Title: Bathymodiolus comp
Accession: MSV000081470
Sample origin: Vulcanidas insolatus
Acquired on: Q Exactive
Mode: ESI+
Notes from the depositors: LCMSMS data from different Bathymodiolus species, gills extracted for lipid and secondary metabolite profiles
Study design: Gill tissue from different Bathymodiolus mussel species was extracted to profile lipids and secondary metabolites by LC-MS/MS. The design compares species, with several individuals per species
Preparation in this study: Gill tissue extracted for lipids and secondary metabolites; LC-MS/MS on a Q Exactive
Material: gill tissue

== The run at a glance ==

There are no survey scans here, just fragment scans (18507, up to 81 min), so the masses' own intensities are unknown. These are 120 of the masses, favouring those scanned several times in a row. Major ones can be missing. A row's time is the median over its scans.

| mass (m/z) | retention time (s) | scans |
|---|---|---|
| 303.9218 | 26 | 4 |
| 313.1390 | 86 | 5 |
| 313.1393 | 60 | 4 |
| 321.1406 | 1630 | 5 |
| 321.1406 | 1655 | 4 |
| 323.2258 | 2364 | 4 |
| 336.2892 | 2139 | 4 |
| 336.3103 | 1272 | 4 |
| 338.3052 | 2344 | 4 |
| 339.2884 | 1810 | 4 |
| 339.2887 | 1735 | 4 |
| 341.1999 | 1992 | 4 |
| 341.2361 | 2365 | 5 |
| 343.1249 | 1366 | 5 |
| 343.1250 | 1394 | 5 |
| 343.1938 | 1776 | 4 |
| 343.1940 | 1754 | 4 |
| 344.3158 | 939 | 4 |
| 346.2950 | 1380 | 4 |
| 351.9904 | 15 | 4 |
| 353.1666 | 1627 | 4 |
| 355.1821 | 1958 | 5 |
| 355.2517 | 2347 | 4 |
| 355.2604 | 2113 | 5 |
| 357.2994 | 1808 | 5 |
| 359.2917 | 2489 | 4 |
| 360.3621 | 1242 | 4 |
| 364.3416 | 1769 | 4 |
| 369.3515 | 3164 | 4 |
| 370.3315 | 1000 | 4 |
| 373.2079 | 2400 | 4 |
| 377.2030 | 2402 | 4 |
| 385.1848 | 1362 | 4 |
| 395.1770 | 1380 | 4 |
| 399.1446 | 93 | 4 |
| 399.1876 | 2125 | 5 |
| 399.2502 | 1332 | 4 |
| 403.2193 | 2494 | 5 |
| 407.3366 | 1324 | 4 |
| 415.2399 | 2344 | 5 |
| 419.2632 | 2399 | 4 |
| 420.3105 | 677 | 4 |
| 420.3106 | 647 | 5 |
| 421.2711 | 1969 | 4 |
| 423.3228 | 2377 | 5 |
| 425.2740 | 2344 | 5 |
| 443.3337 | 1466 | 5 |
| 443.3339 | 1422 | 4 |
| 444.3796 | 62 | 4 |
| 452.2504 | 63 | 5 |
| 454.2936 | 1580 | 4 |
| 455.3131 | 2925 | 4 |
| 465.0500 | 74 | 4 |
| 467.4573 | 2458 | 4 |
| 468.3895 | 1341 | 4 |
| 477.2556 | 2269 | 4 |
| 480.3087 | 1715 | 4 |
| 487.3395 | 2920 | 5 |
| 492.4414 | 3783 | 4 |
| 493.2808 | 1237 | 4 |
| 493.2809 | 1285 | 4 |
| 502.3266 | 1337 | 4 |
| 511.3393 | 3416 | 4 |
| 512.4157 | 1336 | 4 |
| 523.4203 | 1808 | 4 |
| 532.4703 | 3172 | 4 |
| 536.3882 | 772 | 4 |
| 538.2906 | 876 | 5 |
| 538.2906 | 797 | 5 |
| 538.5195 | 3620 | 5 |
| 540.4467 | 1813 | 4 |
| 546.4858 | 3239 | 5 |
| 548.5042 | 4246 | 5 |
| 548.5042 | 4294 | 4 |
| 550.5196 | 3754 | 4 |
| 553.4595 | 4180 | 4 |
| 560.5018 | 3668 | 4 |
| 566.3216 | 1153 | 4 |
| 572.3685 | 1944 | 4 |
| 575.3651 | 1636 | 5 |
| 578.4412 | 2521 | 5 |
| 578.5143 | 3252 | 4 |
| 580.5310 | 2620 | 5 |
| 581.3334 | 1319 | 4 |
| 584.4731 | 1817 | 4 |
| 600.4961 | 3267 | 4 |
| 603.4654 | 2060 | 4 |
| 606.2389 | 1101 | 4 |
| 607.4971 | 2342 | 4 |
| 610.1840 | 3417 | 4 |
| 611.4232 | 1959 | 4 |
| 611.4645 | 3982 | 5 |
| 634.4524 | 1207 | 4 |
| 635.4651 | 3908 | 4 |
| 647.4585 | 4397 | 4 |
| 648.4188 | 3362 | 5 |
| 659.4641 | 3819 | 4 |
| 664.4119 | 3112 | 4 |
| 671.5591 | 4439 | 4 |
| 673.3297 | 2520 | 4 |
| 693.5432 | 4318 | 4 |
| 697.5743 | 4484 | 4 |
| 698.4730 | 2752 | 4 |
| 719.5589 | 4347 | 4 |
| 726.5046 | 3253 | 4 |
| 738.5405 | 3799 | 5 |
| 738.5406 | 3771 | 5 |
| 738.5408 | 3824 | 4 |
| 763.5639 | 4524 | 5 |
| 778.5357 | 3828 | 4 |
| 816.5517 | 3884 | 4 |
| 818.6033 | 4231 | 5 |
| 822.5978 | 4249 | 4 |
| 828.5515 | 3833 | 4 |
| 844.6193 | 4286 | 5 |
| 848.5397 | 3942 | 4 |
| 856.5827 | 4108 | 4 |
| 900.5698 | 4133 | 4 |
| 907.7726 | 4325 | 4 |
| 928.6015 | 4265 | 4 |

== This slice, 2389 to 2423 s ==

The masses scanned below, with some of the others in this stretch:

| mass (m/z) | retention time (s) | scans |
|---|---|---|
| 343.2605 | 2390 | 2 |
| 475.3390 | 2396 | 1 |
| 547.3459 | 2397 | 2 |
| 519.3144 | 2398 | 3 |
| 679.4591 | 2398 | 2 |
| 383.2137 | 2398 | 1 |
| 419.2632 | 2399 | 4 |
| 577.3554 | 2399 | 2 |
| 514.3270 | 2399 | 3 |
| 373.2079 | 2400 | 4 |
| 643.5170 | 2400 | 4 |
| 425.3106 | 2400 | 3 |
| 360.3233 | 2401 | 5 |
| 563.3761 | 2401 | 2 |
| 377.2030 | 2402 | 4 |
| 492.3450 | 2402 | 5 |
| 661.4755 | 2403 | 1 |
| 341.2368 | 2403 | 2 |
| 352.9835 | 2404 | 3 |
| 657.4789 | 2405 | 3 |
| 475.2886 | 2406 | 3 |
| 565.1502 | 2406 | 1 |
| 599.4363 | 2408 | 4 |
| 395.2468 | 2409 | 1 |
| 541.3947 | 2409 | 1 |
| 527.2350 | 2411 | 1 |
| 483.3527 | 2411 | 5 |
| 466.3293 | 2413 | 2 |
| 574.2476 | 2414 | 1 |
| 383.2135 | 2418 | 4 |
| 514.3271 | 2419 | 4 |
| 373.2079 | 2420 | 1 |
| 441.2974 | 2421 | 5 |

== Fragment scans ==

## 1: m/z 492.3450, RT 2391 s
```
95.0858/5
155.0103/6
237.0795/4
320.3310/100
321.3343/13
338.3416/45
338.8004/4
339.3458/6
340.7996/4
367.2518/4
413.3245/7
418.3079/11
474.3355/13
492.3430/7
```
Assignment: Composition C25H51NO6P+; not identified further.

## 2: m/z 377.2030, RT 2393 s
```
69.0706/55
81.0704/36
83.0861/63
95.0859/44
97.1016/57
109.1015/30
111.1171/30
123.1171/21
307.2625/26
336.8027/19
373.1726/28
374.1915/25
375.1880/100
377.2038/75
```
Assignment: Tentative formulas, best first: C15H29N4O7+, score 0.76; C26H30Cl+, score 0.22. If right, neutral C15H28N4O7, [M+H]+. If C15H29N4O7+: assigned product ions: 123.1171 C9H15+, 111.1171 C8H15+, 109.1015 C8H13+, 97.1016 C7H13+, 95.0859 C7H11+, 83.0861 C6H11+, 81.0704 C6H9+, 69.0706 C5H9+.

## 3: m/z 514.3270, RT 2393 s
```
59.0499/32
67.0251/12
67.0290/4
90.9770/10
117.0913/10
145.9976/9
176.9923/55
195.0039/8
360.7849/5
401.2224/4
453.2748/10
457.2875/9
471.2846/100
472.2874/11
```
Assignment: Tentatively the lipid LPE O-20:2 (C25H50NO6P, [M+Na]+).
Annotated peaks: 59.0499 C3H7O+ | 117.0913 C6H13O2+ | 145.9976 C2H6NNaO3P+ | 176.9923 C3H7NaO5P+ | 195.0039 C3H9NaO6P+ | 453.2748 C23H43NaO5P+ (loss of C2H7NO) | 471.2846 C23H45NaO6P+ (loss of C2H5N)

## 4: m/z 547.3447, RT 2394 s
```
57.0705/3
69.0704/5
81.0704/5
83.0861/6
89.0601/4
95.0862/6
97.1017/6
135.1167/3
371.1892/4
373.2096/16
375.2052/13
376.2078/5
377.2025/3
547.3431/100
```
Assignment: Fragments with one fitting formula: 97.1017 C7H13+, 95.0862 C7H11+, 89.0601 C4H9O2+, 83.0861 C6H11+, 81.0704 C6H9+, 69.0704 C5H9+, 57.0705 C4H9+. Possible markers: 89.0601 (polyethylene glycol unit).

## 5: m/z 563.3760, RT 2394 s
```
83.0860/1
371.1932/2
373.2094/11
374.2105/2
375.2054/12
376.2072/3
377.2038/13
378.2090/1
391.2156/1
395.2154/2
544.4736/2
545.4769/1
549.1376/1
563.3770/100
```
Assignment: Composition C27H56NaO10+; not identified further. Another ion of the same compound would help confirm this.

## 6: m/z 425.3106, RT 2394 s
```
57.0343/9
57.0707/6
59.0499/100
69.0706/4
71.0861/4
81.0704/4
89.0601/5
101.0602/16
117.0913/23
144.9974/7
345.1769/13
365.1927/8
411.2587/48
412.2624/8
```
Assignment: [M+H]+ of C21H44O8; probably PPG (7), CC(O)COC(C)COC(C)COC(C)COC(C)COC(C)COC(C)CO or a near isomer.
Annotated peaks: 57.0343 C3H5O+ | 57.0707 C4H9+ | 59.0499 C3H7O+ | 69.0706 C5H9+ | 71.0861 C5H11+ | 81.0704 C6H9+ | 89.0601 C4H9O2+ | 101.0602 C5H9O2+ | 117.0913 C6H13O2+
Candidates for C21H44O8 [M+H]+, with the chance of each: 0.33 PPG (7), CC(O)COC(C)COC(C)COC(C)COC(C)COC(C)COC(C)CO | 0.06 CC(O)COCC(C)OCC(C)OCC(C)OCC(C)OCC(C)OCC(C)O | 0.61 not listed

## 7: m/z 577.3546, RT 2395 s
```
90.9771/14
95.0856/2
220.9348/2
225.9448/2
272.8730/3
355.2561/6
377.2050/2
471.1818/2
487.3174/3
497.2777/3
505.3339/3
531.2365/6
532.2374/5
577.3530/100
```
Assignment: Fragments with one fitting formula: 95.0856 C7H11+.

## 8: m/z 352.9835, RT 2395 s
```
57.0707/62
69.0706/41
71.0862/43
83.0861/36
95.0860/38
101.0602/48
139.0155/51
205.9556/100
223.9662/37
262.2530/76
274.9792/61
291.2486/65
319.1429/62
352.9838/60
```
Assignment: Fragments with one fitting formula: 101.0602 C5H9O2+, 95.0860 C7H11+, 83.0861 C6H11+, 71.0862 C5H11+, 69.0706 C5H9+.

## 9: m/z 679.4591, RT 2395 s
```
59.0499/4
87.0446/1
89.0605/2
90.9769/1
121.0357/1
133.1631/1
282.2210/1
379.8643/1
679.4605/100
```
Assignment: Likely PPG (11), CC(O)COC(C)COC(C)COC(C)COC(C)COC(C)COC(C)COC(C)COC(C)COC(C)COC(C)CO (C33H68O12, [M+Na]+). Another ion of the same compound would help confirm this.
Annotated peaks: 59.0499 C3H7O+ | 87.0446 C4H7O2+ | 89.0605 C4H9O2+ (*COC(C)CO) | 679.4605 C33H68NaO12+ precursor

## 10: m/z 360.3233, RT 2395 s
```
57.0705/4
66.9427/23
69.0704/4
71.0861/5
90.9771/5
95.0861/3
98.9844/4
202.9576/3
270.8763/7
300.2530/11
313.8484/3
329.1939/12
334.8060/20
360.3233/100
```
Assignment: Composition C22H43NNaO+; not identified further. Another ion of the same compound would help confirm this.

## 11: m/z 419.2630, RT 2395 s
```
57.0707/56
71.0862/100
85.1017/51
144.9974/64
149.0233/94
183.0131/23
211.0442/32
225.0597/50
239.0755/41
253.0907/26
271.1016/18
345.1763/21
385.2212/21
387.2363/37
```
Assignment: Fragments with one fitting formula: 149.0233 C8H5O3+, 85.1017 C6H13+, 71.0862 C5H11+. Possible markers: 149.0233 (phthalate).

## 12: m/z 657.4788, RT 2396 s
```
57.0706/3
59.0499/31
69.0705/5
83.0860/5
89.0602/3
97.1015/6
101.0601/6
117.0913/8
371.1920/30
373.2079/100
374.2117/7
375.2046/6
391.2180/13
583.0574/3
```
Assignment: Likely PPG (11), CC(O)COC(C)COC(C)COC(C)COC(C)COC(C)COC(C)COC(C)COC(C)COC(C)COC(C)CO (C33H68O12, [M+H]+). A better scan would help confirm this.
Annotated peaks: 59.0499 C3H7O+ | 69.0705 C5H9+ | 83.0860 C6H11+ | 97.1015 C7H13+ | 101.0601 C5H9O2+ | 117.0913 C6H13O2+ | 371.1920 C15H31O10+ | 373.2079 C15H33O10+
Candidates for C33H68O12 [M+H]+, with the chance of each: 0.80 PPG (11), CC(O)COC(C)COC(C)COC(C)COC(C)COC(C)COC(C)COC(C)COC(C)COC(C)COC(C)CO | 0.20 not listed

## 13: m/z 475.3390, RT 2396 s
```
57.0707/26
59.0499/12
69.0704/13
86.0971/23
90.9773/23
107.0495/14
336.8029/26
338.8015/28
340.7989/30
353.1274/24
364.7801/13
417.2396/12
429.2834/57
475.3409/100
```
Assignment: Fragments with one fitting formula: 107.0495 C7H7O+, 86.0971 C5H12N+, 69.0704 C5H9+. Possible markers: 86.0971 (leucine or isoleucine immonium).

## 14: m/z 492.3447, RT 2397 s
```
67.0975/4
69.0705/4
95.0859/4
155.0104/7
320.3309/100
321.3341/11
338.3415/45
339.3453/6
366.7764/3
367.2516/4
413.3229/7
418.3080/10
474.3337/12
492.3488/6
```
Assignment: Composition C25H51NO6P+; not identified further.

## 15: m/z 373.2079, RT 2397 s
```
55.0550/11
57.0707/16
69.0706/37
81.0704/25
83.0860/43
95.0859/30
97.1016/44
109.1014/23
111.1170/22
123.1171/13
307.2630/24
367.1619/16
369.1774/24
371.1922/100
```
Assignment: Tentative formulas, best first: C25H26FN2+, score 0.73; C15H33O10+, score 0.27. If right, neutral C25H25FN2, [M+H]+. If C25H26FN2+: assigned product ions: 123.1171 C9H15+, 111.1170 C8H15+, 109.1014 C8H13+, 97.1016 C7H13+, 95.0859 C7H11+, 83.0860 C6H11+, 81.0704 C6H9+, 69.0706 C5H9+, 57.0707 C4H9+, 55.0550 C4H7+.

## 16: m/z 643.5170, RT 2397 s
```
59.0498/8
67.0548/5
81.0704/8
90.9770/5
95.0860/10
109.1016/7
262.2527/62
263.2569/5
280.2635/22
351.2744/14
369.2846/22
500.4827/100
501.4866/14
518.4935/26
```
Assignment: [M+H]+ of C36H71N2O5P; a weak lead is CCCCCCCCCC=CCCC=CC(O)C(COP(=O)(O)CCN)NC(=O)CCCCCCCCCCCCCCC or something close to it. Class: Sphingolipids.
Annotated peaks: 59.0498 C3H7O+ | 67.0548 C5H7+ | 81.0704 C6H9+ | 95.0860 C7H11+ | 109.1016 C8H13+ | 280.2635 C18H34NO+ | 500.4827 C34H62NO+ | 518.4935 C34H64NO2+
Candidates for C36H71N2O5P [M+H]+, with the chance of each: 0.37 CCCCCCCCCC=CCCC=CC(O)C(COP(=O)(O)CCN)NC(=O)CCCCCCCCCCCCCCC | 0.63 not listed

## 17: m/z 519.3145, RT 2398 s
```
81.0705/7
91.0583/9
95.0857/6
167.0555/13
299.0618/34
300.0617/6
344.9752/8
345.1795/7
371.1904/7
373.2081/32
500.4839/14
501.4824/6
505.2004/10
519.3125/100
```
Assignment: Likely siloxane background ion. A better scan would help confirm this.

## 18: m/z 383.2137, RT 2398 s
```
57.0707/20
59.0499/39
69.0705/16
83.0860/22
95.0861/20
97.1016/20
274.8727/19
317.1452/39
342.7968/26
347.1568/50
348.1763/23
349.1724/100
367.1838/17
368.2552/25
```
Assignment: Fragments with one fitting formula: 97.1016 C7H13+, 95.0861 C7H11+, 83.0860 C6H11+, 69.0705 C5H9+.

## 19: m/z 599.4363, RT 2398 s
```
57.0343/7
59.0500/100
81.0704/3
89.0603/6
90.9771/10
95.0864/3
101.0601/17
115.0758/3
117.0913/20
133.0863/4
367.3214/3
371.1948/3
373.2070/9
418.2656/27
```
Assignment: [M+H]+ of C30H62O11; a weak lead is CC(O)COC(C)COC(C)COC(C)COC(C)COCC(C)OCC(C)OCC(C)OCC(C)OCC(C)O or something close to it.
Annotated peaks: 57.0343 C3H5O+ | 59.0500 C3H7O+ | 89.0603 C4H9O2+ | 101.0601 C5H9O2+ | 117.0913 C6H13O2+ | 133.0863 C6H13O3+ | 373.2070 C15H33O10+

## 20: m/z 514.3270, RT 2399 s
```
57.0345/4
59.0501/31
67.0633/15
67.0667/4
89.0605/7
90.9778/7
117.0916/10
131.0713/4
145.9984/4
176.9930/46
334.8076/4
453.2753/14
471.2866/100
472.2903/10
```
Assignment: Tentatively the lipid LPE O-20:2 (C25H50NO6P, [M+Na]+).
Annotated peaks: 59.0501 C3H7O+ | 117.0916 C6H13O2+ | 131.0713 C6H11O3+ | 145.9984 C2H6NNaO3P+ | 176.9930 C3H7NaO5P+ | 453.2753 C23H43NaO5P+ (loss of C2H7NO) | 471.2866 C23H45NaO6P+ (loss of C2H5N)

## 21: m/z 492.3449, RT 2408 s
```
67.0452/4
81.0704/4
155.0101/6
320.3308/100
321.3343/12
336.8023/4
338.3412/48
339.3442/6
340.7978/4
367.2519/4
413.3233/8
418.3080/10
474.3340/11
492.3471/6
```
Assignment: Composition C25H51NO6P+; not identified further.

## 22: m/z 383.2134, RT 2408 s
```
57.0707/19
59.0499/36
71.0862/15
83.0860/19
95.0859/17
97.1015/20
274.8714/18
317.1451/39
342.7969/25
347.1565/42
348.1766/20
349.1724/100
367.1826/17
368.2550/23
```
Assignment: Neutral losses: H2O + NH3 to 348.1766. Fragments with one fitting formula: 97.1015 C7H13+, 95.0859 C7H11+, 83.0860 C6H11+, 71.0862 C5H11+.

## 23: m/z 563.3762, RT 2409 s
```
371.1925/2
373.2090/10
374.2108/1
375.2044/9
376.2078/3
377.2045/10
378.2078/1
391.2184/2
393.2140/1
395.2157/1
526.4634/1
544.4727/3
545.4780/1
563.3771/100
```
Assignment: Composition C27H56NaO10+; not identified further. Another ion of the same compound would help confirm this.

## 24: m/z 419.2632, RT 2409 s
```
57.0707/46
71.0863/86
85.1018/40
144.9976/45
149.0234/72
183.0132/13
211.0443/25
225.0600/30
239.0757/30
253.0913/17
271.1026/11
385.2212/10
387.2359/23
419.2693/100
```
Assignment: Fragments with one fitting formula: 149.0234 C8H5O3+, 85.1018 C6H13+, 71.0863 C5H11+. Possible markers: 149.0234 (phthalate).

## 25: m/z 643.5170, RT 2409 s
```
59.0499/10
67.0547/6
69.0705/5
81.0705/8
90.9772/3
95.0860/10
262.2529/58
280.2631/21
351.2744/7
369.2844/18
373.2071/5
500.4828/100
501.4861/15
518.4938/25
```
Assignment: [M+H]+ of C36H71N2O5P; a weak lead is CCCCCCCCCC=CCCC=CC(O)C(COP(=O)(O)CCN)NC(=O)CCCCCCCCCCCCCCC or something close to it. Class: Sphingolipids.
Annotated peaks: 59.0499 C3H7O+ | 67.0547 C5H7+ | 69.0705 C5H9+ | 81.0705 C6H9+ | 95.0860 C7H11+ | 262.2529 C18H32N+ | 500.4828 C34H62NO+ | 518.4938 C34H64NO2+
Candidates for C36H71N2O5P [M+H]+, with the chance of each: 0.37 CCCCCCCCCC=CCCC=CC(O)C(COP(=O)(O)CCN)NC(=O)CCCCCCCCCCCCCCC | 0.63 not listed

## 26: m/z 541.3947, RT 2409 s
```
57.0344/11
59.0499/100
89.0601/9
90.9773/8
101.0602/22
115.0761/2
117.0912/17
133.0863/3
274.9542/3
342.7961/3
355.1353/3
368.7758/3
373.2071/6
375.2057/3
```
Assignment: Tentatively PPG (9), CC(O)COC(C)COC(C)COC(C)COC(C)COC(C)COC(C)COC(C)COC(C)CO (C27H56O10, [M+H]+). Class: Organooxygen compounds.
Annotated peaks: 57.0344 C3H5O+ | 59.0499 C3H7O+ | 89.0601 C4H9O2+ | 101.0602 C5H9O2+ | 117.0912 C6H13O2+ | 373.2071 C15H33O10+
Candidates for C27H56O10 [M+H]+, with the chance of each: 0.62 PPG (9), CC(O)COC(C)COC(C)COC(C)COC(C)COC(C)COC(C)COC(C)COC(C)CO | 0.38 not listed

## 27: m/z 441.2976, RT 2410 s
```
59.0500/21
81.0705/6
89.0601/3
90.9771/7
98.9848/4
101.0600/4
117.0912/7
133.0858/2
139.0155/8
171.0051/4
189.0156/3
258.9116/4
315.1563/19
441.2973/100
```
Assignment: [M+Na]+ of C26H42O4; a weak lead is Diisononyl phthalate, CC(C)CCCCCCOC(=O)c1ccccc1C(=O)OCCCCCCC(C)C or something close to it.
Annotated peaks: 59.0500 C3H7O+ | 81.0705 C6H9+ | 101.0600 C5H9O2+ | 117.0912 C6H13O2+ | 189.0156 C8H6NaO4+ | 441.2973 C26H42NaO4+ precursor

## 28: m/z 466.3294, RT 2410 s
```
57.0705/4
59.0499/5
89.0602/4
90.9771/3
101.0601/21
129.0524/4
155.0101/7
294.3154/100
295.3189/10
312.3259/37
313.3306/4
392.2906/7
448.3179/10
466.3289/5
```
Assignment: Composition C23H49NO6P+; not identified further.

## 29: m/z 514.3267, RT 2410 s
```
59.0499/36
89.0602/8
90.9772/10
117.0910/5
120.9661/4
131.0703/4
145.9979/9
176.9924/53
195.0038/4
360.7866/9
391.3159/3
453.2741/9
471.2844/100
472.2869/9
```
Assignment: Composition C25H50NNaO6P+; not identified further.

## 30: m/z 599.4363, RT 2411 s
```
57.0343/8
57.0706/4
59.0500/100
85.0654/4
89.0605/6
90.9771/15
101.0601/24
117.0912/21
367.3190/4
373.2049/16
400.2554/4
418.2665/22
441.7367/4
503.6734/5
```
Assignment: [M+H]+ of C30H62O11; a weak lead is PPG (10), CC(O)COC(C)COC(C)COC(C)COC(C)COC(C)COC(C)COC(C)COC(C)COC(C)CO or something close to it. Another ion of the same compound would help confirm this.
Annotated peaks: 57.0343 C3H5O+ | 59.0500 C3H7O+ | 89.0605 C4H9O2+ | 101.0601 C5H9O2+ | 117.0912 C6H13O2+

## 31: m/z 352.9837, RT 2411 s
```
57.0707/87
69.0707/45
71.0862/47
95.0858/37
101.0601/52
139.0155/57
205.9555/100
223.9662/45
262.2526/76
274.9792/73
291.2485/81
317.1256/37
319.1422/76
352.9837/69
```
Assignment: Fragments with one fitting formula: 101.0601 C5H9O2+, 95.0858 C7H11+, 71.0862 C5H11+, 69.0707 C5H9+.

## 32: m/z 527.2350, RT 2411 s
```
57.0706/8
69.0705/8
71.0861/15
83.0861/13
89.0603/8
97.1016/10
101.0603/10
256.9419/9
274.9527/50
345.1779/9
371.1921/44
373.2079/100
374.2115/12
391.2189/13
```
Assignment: Fragments with one fitting formula: 101.0603 C5H9O2+, 97.1016 C7H13+, 89.0603 C4H9O2+, 83.0861 C6H11+, 71.0861 C5H11+, 69.0705 C5H9+, 57.0706 C4H9+.

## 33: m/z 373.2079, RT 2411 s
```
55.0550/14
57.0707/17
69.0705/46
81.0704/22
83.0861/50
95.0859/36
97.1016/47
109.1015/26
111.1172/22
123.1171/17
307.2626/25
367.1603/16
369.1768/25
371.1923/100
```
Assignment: Tentative formulas, best first: C25H26FN2+, score 0.74; C15H33O10+, score 0.26. If right, neutral C25H25FN2, [M+H]+. If C25H26FN2+: assigned ions: 123.1171 C9H15+, 111.1172 C8H15+, 109.1015 C8H13+, 97.1016 C7H13+, 95.0859 C7H11+, 83.0861 C6H11+, 81.0704 C6H9+, 69.0705 C5H9+, 57.0707 C4H9+, 55.0550 C4H7+.

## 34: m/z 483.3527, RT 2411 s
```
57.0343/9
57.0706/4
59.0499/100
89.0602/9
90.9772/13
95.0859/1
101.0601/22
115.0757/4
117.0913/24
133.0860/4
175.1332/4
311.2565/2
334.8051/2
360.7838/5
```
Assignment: [M+H]+ of C24H50O9; probably PPG (8), CC(O)COC(C)COC(C)COC(C)COC(C)COC(C)COC(C)COC(C)CO or a near isomer.
Annotated peaks: 57.0343 C3H5O+ | 57.0706 C4H9+ | 59.0499 C3H7O+ | 89.0602 C4H9O2+ | 101.0601 C5H9O2+ | 115.0757 C6H11O2+ | 117.0913 C6H13O2+ | 133.0860 C6H13O3+ | 175.1332 C9H19O3+
Candidates for C24H50O9 [M+H]+, with the chance of each: 0.12 PPG (8), CC(O)COC(C)COC(C)COC(C)COC(C)COC(C)COC(C)COC(C)CO | 0.08 CC(O)COC(C)COC(C)COC(C)COCC(C)OCC(C)OCC(C)OCC(C)O | 0.80 not listed

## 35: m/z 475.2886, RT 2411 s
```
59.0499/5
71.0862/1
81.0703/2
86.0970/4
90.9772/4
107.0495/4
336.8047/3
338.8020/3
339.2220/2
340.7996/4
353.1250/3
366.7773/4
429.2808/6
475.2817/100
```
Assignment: Fragments with one fitting formula: 107.0495 C7H7O+, 86.0970 C5H12N+, 81.0703 C6H9+, 71.0862 C5H11+. Possible markers: 86.0970 (leucine or isoleucine immonium).

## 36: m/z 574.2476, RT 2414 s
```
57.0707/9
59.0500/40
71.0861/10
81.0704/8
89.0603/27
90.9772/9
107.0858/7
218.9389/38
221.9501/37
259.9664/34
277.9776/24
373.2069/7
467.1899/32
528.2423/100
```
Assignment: Fragments with one fitting formula: 107.0858 C8H11+, 89.0603 C4H9O2+, 81.0704 C6H9+, 71.0861 C5H11+. Possible markers: 89.0603 (polyethylene glycol unit).

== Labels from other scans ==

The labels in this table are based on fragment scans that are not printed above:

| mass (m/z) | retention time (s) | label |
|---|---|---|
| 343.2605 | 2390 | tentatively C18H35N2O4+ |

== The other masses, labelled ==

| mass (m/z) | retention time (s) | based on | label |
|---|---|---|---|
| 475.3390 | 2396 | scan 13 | no label |
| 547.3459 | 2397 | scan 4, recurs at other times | no label (perhaps background, or a peak's tail) |
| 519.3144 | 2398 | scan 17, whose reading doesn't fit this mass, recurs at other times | no label (perhaps background, or a peak's tail) |
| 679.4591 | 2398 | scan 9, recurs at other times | likely PPG (11), C33H68O12 [M+Na]+, usually a lab contaminant (perhaps background, or a peak's tail) |
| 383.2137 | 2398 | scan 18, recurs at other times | no label (perhaps background, or a peak's tail) |
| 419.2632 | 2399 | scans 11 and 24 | no label |
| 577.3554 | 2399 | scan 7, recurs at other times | no label (perhaps background, or a peak's tail) |
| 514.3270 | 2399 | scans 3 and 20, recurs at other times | tentatively LPE O-20:2, C25H50NO6P [M+Na]+ (perhaps background, or a peak's tail) |
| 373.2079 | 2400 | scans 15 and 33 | no label |
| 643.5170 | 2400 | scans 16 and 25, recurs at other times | tentatively CCCCCCCCCC=CCCC=CC(O)C(COP(=O)(O)CCN)NC(=O)CCCCCCCCCCCCCCC or an isomer, C36H71N2O5P [M+H]+ (perhaps background, or a peak's tail) |
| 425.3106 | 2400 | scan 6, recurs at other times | likely PPG (7) or an isomer, C21H44O8 [M+H]+, usually a lab contaminant (perhaps background, or a peak's tail) |
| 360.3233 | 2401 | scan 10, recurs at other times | probably C22H43NNaO+ (perhaps background, or a peak's tail) |
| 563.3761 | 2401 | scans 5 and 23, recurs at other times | probably C27H56NaO10+ (perhaps background, or a peak's tail) |
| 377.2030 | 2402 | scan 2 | no label |
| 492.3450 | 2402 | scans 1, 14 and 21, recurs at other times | probably C25H51NO6P+ (perhaps background, or a peak's tail) |
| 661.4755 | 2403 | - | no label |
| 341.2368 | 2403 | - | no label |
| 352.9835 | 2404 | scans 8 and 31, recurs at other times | no label (perhaps background, or a peak's tail) |
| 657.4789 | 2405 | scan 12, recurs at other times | likely PPG (11), C33H68O12 [M+H]+, usually a lab contaminant (perhaps background, or a peak's tail) |
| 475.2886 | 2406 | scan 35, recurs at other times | no label (perhaps background, or a peak's tail) |
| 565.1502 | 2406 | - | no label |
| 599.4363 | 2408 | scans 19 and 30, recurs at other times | tentatively CC(O)COC(C)COC(C)COC(C)COC(C)COCC(C)OCC(C)OCC(C)OCC(C)OCC(C)O or an isomer, C30H62O11 [M+H]+, usually a lab contaminant (perhaps background, or a peak's tail) |
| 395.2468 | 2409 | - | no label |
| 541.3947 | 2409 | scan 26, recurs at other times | tentatively PPG (9), C27H56O10 [M+H]+, usually a lab contaminant (perhaps background, or a peak's tail) |
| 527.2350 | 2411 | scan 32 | no label |
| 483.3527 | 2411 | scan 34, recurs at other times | likely PPG (8) or an isomer, C24H50O9 [M+H]+, usually a lab contaminant (perhaps background, or a peak's tail) |
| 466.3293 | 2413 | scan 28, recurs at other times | probably C23H49NO6P+ (perhaps background, or a peak's tail) |
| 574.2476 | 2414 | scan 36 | no label |
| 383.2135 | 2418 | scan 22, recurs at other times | no label (perhaps background, or a peak's tail) |
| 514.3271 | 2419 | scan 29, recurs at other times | probably C25H50NNaO6P+ (perhaps background, or a peak's tail) |
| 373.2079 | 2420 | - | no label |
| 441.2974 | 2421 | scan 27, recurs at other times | tentatively Diisononyl phthalate or an isomer, C26H42O4 [M+Na]+, usually a lab contaminant (perhaps background, or a peak's tail) |